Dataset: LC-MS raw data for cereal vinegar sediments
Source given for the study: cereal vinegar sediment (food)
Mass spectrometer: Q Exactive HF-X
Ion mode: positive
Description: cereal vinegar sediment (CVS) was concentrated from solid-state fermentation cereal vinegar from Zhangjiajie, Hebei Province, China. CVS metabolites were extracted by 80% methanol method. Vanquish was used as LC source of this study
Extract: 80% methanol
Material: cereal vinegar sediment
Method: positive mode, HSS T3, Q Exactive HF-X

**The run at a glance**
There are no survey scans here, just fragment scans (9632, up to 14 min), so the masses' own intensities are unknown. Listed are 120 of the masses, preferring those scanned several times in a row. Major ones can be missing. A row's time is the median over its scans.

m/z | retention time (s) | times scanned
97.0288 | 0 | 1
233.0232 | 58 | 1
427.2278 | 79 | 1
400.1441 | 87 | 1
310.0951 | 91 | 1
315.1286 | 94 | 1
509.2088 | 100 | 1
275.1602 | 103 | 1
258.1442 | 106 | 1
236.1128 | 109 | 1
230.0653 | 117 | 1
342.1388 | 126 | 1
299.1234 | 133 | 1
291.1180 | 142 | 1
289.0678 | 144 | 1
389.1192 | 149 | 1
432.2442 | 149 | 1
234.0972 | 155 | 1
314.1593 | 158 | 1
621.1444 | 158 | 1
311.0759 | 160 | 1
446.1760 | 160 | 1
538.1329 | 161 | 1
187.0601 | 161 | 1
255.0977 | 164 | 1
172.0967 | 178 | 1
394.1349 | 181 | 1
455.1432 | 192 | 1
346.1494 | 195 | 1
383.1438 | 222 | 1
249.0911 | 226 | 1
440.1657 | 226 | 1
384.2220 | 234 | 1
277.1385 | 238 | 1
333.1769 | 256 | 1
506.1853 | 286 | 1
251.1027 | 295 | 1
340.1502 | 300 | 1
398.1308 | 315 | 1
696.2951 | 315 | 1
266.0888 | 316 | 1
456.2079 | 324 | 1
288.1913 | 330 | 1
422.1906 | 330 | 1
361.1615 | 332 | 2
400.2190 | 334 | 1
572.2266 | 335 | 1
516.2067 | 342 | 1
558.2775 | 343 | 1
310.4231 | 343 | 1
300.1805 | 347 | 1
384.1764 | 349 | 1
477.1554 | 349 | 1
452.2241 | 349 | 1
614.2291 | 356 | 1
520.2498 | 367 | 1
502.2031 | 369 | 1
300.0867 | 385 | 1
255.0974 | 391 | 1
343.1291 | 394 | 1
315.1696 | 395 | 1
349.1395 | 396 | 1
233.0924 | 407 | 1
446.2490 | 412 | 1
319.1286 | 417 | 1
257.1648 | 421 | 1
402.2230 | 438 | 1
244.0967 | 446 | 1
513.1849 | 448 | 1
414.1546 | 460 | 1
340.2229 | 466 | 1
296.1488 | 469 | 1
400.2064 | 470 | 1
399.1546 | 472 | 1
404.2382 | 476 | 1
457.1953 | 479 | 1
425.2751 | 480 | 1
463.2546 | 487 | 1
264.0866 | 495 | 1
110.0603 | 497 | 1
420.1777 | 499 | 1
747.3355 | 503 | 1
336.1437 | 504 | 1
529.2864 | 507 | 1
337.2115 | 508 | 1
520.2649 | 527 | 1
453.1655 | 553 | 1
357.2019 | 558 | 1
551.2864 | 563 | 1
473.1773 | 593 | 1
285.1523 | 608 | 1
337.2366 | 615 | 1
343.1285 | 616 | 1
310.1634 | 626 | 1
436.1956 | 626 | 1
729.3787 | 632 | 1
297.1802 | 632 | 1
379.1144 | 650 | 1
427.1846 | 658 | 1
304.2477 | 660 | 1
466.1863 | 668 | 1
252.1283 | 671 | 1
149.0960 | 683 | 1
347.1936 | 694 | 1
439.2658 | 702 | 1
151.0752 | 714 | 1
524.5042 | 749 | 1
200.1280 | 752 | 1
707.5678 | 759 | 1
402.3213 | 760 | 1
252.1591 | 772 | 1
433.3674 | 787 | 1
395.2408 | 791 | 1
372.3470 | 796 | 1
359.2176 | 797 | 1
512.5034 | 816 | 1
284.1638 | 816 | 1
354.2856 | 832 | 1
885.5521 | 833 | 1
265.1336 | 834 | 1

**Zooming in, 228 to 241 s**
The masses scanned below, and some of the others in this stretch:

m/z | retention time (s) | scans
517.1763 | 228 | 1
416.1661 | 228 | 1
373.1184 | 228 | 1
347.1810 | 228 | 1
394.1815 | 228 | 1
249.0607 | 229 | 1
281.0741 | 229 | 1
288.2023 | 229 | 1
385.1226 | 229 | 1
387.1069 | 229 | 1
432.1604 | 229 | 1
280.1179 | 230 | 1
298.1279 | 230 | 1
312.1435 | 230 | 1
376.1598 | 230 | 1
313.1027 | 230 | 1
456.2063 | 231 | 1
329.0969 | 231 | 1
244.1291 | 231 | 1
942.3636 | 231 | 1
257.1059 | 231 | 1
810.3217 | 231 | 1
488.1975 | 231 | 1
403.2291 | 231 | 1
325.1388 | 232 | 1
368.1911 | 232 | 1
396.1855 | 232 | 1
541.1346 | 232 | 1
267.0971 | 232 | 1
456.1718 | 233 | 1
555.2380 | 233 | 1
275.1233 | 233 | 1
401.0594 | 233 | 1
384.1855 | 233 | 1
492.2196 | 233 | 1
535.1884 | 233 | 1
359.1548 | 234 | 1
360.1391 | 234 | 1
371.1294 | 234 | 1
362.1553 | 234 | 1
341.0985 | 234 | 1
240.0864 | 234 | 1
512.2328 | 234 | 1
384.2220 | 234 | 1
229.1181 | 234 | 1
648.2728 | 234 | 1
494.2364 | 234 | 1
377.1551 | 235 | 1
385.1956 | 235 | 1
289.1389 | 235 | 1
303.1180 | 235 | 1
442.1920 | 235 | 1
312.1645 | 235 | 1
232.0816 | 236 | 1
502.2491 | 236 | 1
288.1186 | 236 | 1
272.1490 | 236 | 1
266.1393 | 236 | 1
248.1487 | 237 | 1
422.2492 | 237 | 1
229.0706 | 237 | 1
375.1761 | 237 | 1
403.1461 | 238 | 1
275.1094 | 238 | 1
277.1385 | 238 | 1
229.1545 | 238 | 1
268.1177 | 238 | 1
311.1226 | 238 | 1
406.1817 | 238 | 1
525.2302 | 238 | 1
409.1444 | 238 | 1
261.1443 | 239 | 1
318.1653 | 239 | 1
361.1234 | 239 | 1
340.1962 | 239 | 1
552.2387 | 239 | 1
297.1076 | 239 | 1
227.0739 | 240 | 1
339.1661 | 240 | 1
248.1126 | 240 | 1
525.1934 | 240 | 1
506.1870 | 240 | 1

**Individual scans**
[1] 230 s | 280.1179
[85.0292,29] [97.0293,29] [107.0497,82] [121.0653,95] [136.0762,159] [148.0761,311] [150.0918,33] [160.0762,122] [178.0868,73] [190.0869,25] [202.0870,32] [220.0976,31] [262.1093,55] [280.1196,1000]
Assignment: Composition C14H18NO5+; not identified further.
Peaks:
  85.0292 C4H5O2+
  97.0293 C5H5O2+
  107.0497 C7H7O+
  121.0653 C8H9O+
  136.0762 C8H10NO+
  148.0761 C9H10NO+
  150.0918 C9H12NO+
  160.0762 C10H10NO+
  178.0868 C10H12NO2+
  190.0869 C11H12NO2+ loss of C3H6O3
  202.0870 C12H12NO2+ loss of C2H6O3
  220.0976 C12H14NO3+ loss of C2H4O2
  262.1093 C14H16NO4+ loss of H2O
  280.1196 precursor

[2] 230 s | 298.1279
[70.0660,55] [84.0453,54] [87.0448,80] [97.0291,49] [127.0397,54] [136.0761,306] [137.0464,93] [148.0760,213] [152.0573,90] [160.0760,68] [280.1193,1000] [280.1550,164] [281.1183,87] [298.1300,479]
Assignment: Ion C14H20NO6+, likely [M+H]+ of C14H19NO6; structure open.
Peaks:
  70.0660 C4H8N+
  84.0453 C4H6NO+
  87.0448 C4H7O2+
  97.0291 C5H5O2+
  127.0397 C6H7O3+
  136.0761 C8H10NO+
  148.0760 C9H10NO+
  160.0760 C10H10NO+
  280.1193 C14H18NO5+ loss of H2O
  298.1300 precursor
Structure candidates for C14H19NO6 [M+H]+, most likely first:
  COc1ccc(C=NC2C(O)OC(CO)C(O)C2O)cc1 (45%)
  Cc1ccc(C=NC2C(O)OC(CO)C(O)C2O)c(O)c1 (4%)
  Cc1cccc(C=NC2C(O)OC(CO)C(O)C2O)c1O (3%)
  something else (48%)

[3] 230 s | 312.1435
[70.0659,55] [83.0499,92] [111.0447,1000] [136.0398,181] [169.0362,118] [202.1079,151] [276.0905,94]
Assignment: Ion C15H22NO6+, likely [M+H]+ of C15H21NO6; structure open.
Peaks:
  70.0659 C4H8N+
  83.0499 C5H7O+
  111.0447 C6H7O2+
  136.0398 C7H6NO2+
  202.1079 C9H16NO4+

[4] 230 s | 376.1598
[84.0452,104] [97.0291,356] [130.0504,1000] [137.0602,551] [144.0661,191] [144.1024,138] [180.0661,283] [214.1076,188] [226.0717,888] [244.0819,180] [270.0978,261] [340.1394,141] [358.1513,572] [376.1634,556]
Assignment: Composition C16H26NO9+; not identified further.
Peaks:
  84.0452 C4H6NO+
  97.0291 C5H5O2+
  130.0504 C5H8NO3+
  137.0602 C8H9O2+
  144.0661 C6H10NO3+
  144.1024 C7H14NO2+
  180.0661 C9H10NO3+
  214.1076 C10H16NO4+
  226.0717 C10H12NO5+
  244.0819 C10H14NO6+
  270.0978 C12H16NO6+
  358.1513 C16H24NO8+ loss of H2O
  376.1634 precursor

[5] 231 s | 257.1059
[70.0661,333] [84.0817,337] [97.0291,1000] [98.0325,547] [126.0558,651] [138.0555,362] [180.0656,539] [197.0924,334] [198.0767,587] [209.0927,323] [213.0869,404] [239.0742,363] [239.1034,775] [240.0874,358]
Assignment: By mass alone: 138.0555 C7H8NO2+, 126.0558 C6H8NO2+, 97.0291 C5H5O2+, 84.0817 C5H10N+. Possible markers: 84.0817 (lysine or pipecolate immonium).

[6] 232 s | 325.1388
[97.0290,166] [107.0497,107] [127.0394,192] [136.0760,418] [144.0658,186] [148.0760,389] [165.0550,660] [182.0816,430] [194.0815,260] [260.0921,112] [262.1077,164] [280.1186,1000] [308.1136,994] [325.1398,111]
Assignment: Composition C15H21N2O6+; not identified further. Class: Carboxylic acids and derivatives.
Peaks:
  97.0290 C5H5O2+
  107.0497 C7H7O+
  127.0394 C6H7O3+
  136.0760 C8H10NO+
  144.0658 C6H10NO3+
  148.0760 C9H10NO+
  165.0550 C9H9O3+
  182.0816 C9H12NO3+
  194.0815 C10H12NO3+
  260.0921 C14H14NO4+
  262.1077 C14H16NO4+ loss of CH5NO2
  280.1186 C14H18NO5+ loss of CH3NO
  308.1136 C15H18NO6+ loss of NH3
  325.1398 precursor

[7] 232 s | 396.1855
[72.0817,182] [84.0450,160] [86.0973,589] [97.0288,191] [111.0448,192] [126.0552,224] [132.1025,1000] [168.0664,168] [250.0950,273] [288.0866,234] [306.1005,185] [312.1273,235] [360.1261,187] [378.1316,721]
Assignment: By mass alone: 168.0664 C8H10NO3+, 132.1025 C6H14NO2+, 126.0552 C6H8NO2+, 111.0448 C6H7O2+, 97.0288 C5H5O2+, 86.0973 C5H12N+, 84.0450 C4H6NO+. Possible markers: 86.0973 (leucine or isoleucine immonium), 84.0450 (glutamate or glutamine fragment).

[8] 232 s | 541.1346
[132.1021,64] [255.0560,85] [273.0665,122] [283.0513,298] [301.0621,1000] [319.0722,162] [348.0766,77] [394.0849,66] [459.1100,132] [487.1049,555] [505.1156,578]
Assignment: Precursor loses 2 H2O to 505.1156, 3 H2O to 487.1049. By mass alone: 132.1021 C6H14NO2+.

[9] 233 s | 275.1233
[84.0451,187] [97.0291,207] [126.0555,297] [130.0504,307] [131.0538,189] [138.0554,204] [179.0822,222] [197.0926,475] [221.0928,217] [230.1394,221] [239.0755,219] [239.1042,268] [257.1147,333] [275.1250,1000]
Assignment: Ion C11H19N2O6+, likely [M+H]+ of C11H18N2O6; structure open.
Peaks:
  84.0451 C4H6NO+
  97.0291 C5H5O2+
  126.0555 C6H8NO2+
  130.0504 C5H8NO3+
  138.0554 C7H8NO2+
  179.0822 C9H11N2O2+
  197.0926 C9H13N2O3+ loss of C2H6O3
  221.0928 C11H13N2O3+ loss of 3 H2O
  239.1042 C11H15N2O4+ loss of 2 H2O
  257.1147 C11H17N2O5+ loss of H2O
  275.1250 precursor

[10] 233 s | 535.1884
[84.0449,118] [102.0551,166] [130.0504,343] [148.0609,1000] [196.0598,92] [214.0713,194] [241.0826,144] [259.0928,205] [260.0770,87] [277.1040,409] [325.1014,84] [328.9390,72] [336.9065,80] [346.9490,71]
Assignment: Ion C20H31N4O13+, likely [M+H]+ of C20H30N4O13; structure open.
Peaks:
  84.0449 C4H6NO+
  102.0551 C4H8NO2+
  130.0504 C5H8NO3+
  148.0609 C5H10NO4+
  214.0713 C9H12NO5+
  241.0826 C10H13N2O5+
  259.0928 C10H15N2O6+
  260.0770 C10H14NO7+
  277.1040 C10H17N2O7+
  325.1014 C9H17N4O9+
Structure candidates for C20H30N4O13 [M+H]+, most likely first:
  NC(CCC(=O)NC(CCC(=O)NC(CCC(=O)NC(CCC(=O)O)C(=O)O)C(=O)O)C(=O)O)C(=O)O (in silico) (15%)
  NC(CCC(=O)NC(CCC(=O)NC(CCC(=O)O)C(=O)NC(CCC(=O)O)C(=O)O)C(=O)O)C(=O)O (14%)
  NC(CCC(=O)NC(CCC(=O)O)C(=O)NC(CCC(=O)NC(CCC(=O)O)C(=O)O)C(=O)O)C(=O)O (10%)
  something else (61%)

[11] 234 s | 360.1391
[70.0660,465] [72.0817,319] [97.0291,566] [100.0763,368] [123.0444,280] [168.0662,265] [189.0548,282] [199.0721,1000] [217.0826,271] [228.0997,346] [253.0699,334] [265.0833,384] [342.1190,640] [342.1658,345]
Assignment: By mass alone: 168.0662 C8H10NO3+, 123.0444 C7H7O2+, 100.0763 C5H10NO+, 97.0291 C5H5O2+, 70.0660 C4H8N+. Possible markers: 70.0660 (proline immonium).

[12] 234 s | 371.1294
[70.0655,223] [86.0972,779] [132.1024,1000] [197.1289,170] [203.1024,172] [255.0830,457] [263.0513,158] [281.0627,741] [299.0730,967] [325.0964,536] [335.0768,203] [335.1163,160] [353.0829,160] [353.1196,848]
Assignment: Precursor loses H2O to 353.1196. By mass alone: 132.1024 C6H14NO2+, 86.0972 C5H12N+, 70.0655 C4H8N+. Possible markers: 86.0972 (leucine or isoleucine immonium), 70.0655 (proline immonium).

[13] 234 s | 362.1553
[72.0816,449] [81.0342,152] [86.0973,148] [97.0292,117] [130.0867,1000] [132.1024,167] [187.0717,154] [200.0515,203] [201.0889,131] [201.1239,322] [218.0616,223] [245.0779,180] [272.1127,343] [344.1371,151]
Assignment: Ion C14H24N3O8+, likely [M+H]+ of C14H23N3O8; structure open.
Peaks:
  72.0816 C4H10N+
  81.0342 C5H5O+
  86.0973 C5H12N+
  97.0292 C5H5O2+
  130.0867 C6H12NO2+
  132.1024 C6H14NO2+
  187.0717 C7H11N2O4+
  200.0515 C3H10N3O7+
  201.0889 C8H13N2O4+
  201.1239 C9H17N2O3+
  245.0779 C9H13N2O6+

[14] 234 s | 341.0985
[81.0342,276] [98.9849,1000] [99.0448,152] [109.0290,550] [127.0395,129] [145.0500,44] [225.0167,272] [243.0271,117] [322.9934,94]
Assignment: By mass alone: 127.0395 C6H7O3+, 109.0290 C6H5O2+, 99.0448 C5H7O2+, 81.0342 C5H5O+.

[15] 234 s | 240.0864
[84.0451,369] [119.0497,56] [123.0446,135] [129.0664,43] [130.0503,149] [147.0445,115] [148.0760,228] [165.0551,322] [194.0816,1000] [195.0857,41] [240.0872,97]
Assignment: Composition C11H14NO5+; not identified further.
Peaks:
  84.0451 C4H6NO+
  119.0497 C8H7O+
  123.0446 C7H7O2+
  130.0503 C5H8NO3+
  147.0445 C9H7O2+ loss of C2H7NO3
  148.0760 C9H10NO+ loss of C2H4O4
  165.0551 C9H9O3+ loss of C2H5NO2
  194.0816 C10H12NO3+ loss of CH2O2
  240.0872 precursor

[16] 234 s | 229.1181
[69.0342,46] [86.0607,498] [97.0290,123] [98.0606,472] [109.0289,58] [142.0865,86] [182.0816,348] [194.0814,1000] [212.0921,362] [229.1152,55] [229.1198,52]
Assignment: Composition C10H17N2O4+; not identified further.
Peaks:
  69.0342 C4H5O+
  86.0607 C4H8NO+
  97.0290 C5H5O2+
  98.0606 C5H8NO+
  109.0289 C6H5O2+
  142.0865 C7H12NO2+ loss of C3H5NO2
  182.0816 C9H12NO3+ loss of CH5NO
  194.0814 C10H12NO3+ loss of H2O + NH3
  212.0921 C10H14NO4+ loss of NH3
  229.1198 precursor

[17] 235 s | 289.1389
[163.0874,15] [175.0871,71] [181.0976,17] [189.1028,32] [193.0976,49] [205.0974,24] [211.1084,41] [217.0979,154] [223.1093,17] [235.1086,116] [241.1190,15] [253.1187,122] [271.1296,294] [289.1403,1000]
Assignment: Ion C12H21N2O6+, likely [M+H]+ of C12H20N2O6; structure open.
Peaks:
  163.0874 C9H11N2O+
  175.0871 C10H11N2O+
  181.0976 C9H13N2O2+
  189.1028 C11H13N2O+
  193.0976 C10H13N2O2+
  205.0974 C11H13N2O2+
  211.1084 C10H15N2O3+ loss of C2H6O3
  217.0979 C12H13N2O2+
  223.1093 C11H15N2O3+
  235.1086 C12H15N2O3+ loss of 3 H2O
  241.1190 C11H17N2O4+ loss of CH4O2
  253.1187 C12H17N2O4+ loss of 2 H2O
  271.1296 C12H19N2O5+ loss of H2O
  289.1403 precursor
Structure candidates for C12H20N2O6 [M+H]+, most likely first:
  4-[6-(2,3,4-trihydroxybutyl)pyrazin-2-yl]butane-1,2,3-triol, OCC(O)C(O)Cc1cncc(CC(O)C(O)CO)n1 (13%)
  1-[5-(3,4-dihydroxybutyl)pyrazin-2-yl]butane-1,2,3,4-tetrol, OCC(O)CCc1cnc(C(O)C(O)C(O)CO)cn1 (9%)
  4-[5-(2,3,4-trihydroxybutyl)pyrazin-2-yl]butane-1,2,3-triol, OCC(O)C(O)Cc1cnc(CC(O)C(O)CO)cn1 (in silico) (6%)
  1-[5-(4,4-dihydroxybutyl)pyrazin-2-yl]butane-1,2,3,4-tetrol, OCC(O)C(O)C(O)c1cnc(CCCC(O)O)cn1 (3%)
  something else (69%)

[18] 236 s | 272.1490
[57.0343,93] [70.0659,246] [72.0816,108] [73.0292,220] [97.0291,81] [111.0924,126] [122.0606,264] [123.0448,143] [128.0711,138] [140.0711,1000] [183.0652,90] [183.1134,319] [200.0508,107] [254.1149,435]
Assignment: Ion formula probably C13H22NO5+.
Peaks:
  57.0343 C3H5O+
  70.0659 C4H8N+
  72.0816 C4H10N+
  73.0292 C3H5O2+
  97.0291 C5H5O2+
  122.0606 C7H8NO+
  123.0448 C7H7O2+
  128.0711 C6H10NO2+
  140.0711 C7H10NO2+
  183.0652 C9H11O4+ loss of C4H11NO

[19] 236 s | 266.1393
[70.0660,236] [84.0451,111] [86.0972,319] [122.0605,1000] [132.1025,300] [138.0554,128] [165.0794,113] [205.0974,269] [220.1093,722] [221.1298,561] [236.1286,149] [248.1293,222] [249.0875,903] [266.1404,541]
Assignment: Ion formula probably C14H20NO4+.
Peaks:
  70.0660 C4H8N+
  84.0451 C4H6NO+
  86.0972 C5H12N+
  122.0605 C7H8NO+
  132.1025 C6H14NO2+
  138.0554 C7H8NO2+
  165.0794 C9H11NO2+•
  236.1286 C13H18NO3+ loss of CH2O
  248.1293 C14H18NO3+ loss of H2O
  266.1404 precursor

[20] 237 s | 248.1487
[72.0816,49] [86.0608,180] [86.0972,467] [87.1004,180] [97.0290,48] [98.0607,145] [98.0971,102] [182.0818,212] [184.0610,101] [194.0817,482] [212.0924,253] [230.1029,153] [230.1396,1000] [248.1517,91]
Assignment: Ion formula probably C11H22NO5+.
Peaks:
  72.0816 C4H10N+
  86.0608 C4H8NO+
  86.0972 C5H12N+
  97.0290 C5H5O2+
  98.0607 C5H8NO+
  98.0971 C6H12N+
  182.0818 C9H12NO3+
  230.1396 C11H20NO4+ loss of H2O
  248.1517 precursor

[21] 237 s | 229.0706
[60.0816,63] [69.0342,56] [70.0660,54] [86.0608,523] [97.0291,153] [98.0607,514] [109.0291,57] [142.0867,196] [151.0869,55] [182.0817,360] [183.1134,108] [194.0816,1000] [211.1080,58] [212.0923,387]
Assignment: Composition C10H13O6+; not identified further. Another ion of the same compound would help confirm this.

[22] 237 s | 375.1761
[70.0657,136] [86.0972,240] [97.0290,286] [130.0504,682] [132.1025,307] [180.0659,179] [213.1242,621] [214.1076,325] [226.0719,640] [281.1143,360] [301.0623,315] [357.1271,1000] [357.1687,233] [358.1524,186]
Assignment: Ion formula probably C16H27N2O8+.
Peaks:
  70.0657 C4H8N+
  86.0972 C5H12N+
  97.0290 C5H5O2+
  130.0504 C5H8NO3+
  132.1025 C6H14NO2+
  180.0659 C9H10NO3+
  213.1242 C10H17N2O3+
  214.1076 C10H16NO4+
  226.0719 C10H12NO5+
  281.1143 C13H17N2O5+
  358.1524 C16H24NO8+ loss of NH3

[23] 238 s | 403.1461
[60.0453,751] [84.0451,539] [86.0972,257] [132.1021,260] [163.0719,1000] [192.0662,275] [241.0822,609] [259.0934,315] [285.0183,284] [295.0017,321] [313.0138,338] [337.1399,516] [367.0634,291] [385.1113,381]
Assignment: Ion formula probably C15H23N4O9+.
Peaks:
  60.0453 C2H6NO+
  84.0451 C4H6NO+
  86.0972 C5H12N+
  132.1021 C6H14NO2+
  163.0719 C5H11N2O4+
  192.0662 C10H10NO3+
  241.0822 C10H13N2O5+
  259.0934 C10H15N2O6+

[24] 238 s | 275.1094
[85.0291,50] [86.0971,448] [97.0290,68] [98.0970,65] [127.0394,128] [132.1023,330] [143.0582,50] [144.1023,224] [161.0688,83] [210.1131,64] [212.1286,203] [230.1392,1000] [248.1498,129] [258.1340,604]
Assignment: By mass alone: 97.0290 C5H5O2+.

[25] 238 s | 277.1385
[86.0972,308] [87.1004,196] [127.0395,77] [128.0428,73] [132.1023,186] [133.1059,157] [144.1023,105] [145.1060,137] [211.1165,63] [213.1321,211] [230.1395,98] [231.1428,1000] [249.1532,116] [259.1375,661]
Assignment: By mass alone: 144.1023 C7H14NO2+, 132.1023 C6H14NO2+, 127.0395 C6H7O3+, 86.0972 C5H12N+. Possible markers: 86.0972 (leucine or isoleucine immonium).

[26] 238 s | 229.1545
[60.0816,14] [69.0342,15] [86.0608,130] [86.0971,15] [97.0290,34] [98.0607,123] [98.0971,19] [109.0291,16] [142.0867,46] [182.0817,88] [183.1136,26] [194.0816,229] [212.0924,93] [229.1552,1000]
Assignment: Ion formula probably C11H21N2O3+. The call may need more than this one scan.

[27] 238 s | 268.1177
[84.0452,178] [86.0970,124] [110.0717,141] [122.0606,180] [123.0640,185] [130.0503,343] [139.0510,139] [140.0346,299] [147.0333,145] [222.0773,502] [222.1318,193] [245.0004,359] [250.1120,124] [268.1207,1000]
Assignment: Ion formula probably C13H18NO5+. Another ion of the same compound would help confirm this.
Peaks:
  84.0452 C4H6NO+
  86.0970 C5H12N+
  122.0606 C7H8NO+
  130.0503 C5H8NO3+
  140.0346 C6H6NO3+
  222.0773 C11H12NO4+ loss of C2H6O
  268.1207 precursor

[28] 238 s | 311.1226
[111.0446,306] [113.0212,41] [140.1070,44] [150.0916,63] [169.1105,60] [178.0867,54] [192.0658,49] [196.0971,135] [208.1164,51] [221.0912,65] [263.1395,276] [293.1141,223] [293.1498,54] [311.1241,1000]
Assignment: Precursor loses H2O to 293.1141. Candidate ion formulas, none certain: C14H19N2O6+, score 0.85. Top candidate: [M+H]+ of C14H18N2O6. Under C14H19N2O6+: peaks explained: 293.1141 C14H17N2O5+, 196.0971 C10H14NO3+, 192.0658 C10H10NO3+, 178.0867 C10H12NO2+, 150.0916 C9H12NO+, 140.1070 C8H14NO+, 111.0446 C6H7O2+.

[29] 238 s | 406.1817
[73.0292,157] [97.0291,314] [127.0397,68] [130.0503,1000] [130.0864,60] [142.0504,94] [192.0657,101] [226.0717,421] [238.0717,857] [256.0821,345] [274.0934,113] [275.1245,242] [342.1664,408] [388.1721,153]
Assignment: Precursor loses H2O to 388.1721, CH2O2 + H2O to 342.1664. By mass alone: 142.0504 C6H8NO3+, 130.0864 C6H12NO2+, 130.0503 C5H8NO3+, 127.0397 C6H7O3+, 97.0291 C5H5O2+, 73.0292 C3H5O2+.

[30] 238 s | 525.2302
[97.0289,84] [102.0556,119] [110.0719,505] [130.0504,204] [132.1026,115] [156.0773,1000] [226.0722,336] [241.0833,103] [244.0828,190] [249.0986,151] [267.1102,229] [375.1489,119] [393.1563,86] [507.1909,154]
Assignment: Ion formula probably C22H33N6O9+. The call may need more than this one scan.
Peaks:
  97.0289 C5H5O2+
  102.0556 C4H8NO2+
  110.0719 C5H8N3+
  130.0504 C5H8NO3+
  132.1026 C6H14NO2+
  156.0773 C6H10N3O2+
  226.0722 C10H12NO5+
  241.0833 C10H13N2O5+
  244.0828 C10H14NO6+
  267.1102 C11H15N4O4+
Structure candidates for C22H32N6O9 [M+H]+, most likely first:
  NC(=O)CCC(NC(=O)C(N)CO)C(=O)NC(CCC(N)=O)C(=O)NC(Cc1ccc(O)cc1)C(=O)O (in silico) (11%)
  something else (89%)

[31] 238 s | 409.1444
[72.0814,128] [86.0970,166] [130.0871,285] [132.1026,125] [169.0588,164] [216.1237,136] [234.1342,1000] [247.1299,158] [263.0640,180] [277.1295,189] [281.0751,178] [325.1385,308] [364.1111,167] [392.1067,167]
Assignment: By mass alone: 132.1026 C6H14NO2+, 130.0871 C6H12NO2+, 86.0970 C5H12N+, 72.0814 C4H10N+. Possible markers: 86.0970 (leucine or isoleucine immonium). Candidate ion formulas, none certain: C15H25N2O11+, score 0.22.

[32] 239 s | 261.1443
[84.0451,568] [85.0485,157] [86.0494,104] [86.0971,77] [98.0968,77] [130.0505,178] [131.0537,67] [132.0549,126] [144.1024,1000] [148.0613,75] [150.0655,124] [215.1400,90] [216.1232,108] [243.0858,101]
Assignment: Ion C11H21N2O5+, likely [M+H]+ of C11H20N2O5; structure open. Class: Carboxylic acids and derivatives.
Peaks:
  84.0451 C4H6NO+
  86.0971 C5H12N+
  98.0968 C6H12N+
  130.0505 C5H8NO3+
  144.1024 C7H14NO2+
  148.0613 C5H10NO4+
  215.1400 C10H19N2O3+ loss of CH2O2
  216.1232 C10H18NO4+ loss of CH3NO

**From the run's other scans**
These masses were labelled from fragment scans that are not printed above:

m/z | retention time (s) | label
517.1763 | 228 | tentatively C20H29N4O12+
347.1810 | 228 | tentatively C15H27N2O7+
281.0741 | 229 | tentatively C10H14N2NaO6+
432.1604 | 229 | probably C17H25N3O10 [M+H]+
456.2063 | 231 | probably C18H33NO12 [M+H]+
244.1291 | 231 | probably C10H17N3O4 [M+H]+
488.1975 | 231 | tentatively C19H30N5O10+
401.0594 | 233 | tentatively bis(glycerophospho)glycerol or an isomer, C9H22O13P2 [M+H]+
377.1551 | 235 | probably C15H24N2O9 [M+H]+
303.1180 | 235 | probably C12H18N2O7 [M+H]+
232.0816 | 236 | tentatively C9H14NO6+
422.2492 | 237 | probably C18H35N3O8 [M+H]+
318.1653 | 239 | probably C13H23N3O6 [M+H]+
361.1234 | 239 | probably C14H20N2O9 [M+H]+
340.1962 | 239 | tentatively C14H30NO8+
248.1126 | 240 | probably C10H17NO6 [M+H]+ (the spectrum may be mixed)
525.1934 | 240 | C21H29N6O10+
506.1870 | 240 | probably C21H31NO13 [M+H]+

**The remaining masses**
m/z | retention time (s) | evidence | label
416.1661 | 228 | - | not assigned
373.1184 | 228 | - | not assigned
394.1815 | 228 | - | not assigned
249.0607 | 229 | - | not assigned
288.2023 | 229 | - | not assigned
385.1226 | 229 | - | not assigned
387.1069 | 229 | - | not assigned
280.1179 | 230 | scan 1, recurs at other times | C14H18NO5+ (perhaps background, or a peak's tail)
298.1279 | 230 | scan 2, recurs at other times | probably C14H19NO6 [M+H]+ (perhaps background, or a peak's tail)
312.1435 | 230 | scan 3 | probably C15H21NO6 [M+H]+
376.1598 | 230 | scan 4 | C16H26NO9+
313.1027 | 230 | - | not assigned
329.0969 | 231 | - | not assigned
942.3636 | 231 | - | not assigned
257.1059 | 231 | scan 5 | not assigned
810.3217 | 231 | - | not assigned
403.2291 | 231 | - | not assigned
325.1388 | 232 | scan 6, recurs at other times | C15H21N2O6+ (perhaps background, or a peak's tail)
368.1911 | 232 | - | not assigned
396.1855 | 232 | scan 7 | not assigned
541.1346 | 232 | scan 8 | not assigned
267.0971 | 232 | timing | probably [M+H-2H2O]+ of the molecule that gives 303.1180 (C12H18N2O7)
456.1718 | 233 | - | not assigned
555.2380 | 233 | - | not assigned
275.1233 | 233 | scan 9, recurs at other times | probably C11H18N2O6 [M+H]+ (perhaps background, or a peak's tail)
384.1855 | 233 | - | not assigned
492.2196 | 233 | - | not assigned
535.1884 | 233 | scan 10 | probably C20H30N4O13 [M+H]+
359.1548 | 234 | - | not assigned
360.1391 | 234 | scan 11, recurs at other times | not assigned (perhaps background, or a peak's tail)
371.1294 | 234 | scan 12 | not assigned
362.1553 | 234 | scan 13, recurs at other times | probably C14H23N3O8 [M+H]+ (perhaps background, or a peak's tail)
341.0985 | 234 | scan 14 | not assigned
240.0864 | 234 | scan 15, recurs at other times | C11H14NO5+ (perhaps background, or a peak's tail)
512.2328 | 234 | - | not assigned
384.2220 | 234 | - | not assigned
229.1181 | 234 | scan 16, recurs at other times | C10H17N2O4+ (perhaps background, or a peak's tail)
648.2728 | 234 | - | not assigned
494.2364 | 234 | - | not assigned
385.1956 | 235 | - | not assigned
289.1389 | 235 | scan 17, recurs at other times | probably C12H20N2O6 [M+H]+ (perhaps background, or a peak's tail)
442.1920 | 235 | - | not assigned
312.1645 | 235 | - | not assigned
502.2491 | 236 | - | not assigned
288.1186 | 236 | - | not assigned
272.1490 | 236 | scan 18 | tentatively C13H22NO5+
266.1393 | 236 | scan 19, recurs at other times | tentatively C14H20NO4+ (perhaps background, or a peak's tail)
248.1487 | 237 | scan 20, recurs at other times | tentatively C11H22NO5+ (perhaps background, or a peak's tail)
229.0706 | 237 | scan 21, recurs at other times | probably C10H13O6+ (perhaps background, or a peak's tail)
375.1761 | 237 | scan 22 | tentatively C16H27N2O8+
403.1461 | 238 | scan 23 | tentatively C15H23N4O9+
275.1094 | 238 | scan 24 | not assigned
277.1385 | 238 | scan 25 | not assigned
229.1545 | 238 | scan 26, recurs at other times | tentatively C11H21N2O3+ (perhaps background, or a peak's tail)
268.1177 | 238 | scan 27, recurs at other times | tentatively C13H18NO5+ (perhaps background, or a peak's tail)
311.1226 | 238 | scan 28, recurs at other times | not assigned (perhaps background, or a peak's tail)
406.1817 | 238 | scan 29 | not assigned
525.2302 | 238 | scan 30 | tentatively C22H33N6O9+
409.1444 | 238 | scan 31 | not assigned
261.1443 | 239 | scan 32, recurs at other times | probably C11H20N2O5 [M+H]+ (perhaps background, or a peak's tail)
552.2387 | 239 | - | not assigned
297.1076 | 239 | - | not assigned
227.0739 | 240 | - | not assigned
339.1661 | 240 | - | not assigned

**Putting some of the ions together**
- At 235 s, 2 masses probably come from one molecule, C12H18N2O7: 303.1180 [M+H]+ and 267.0971 [M+H-2H2O]+.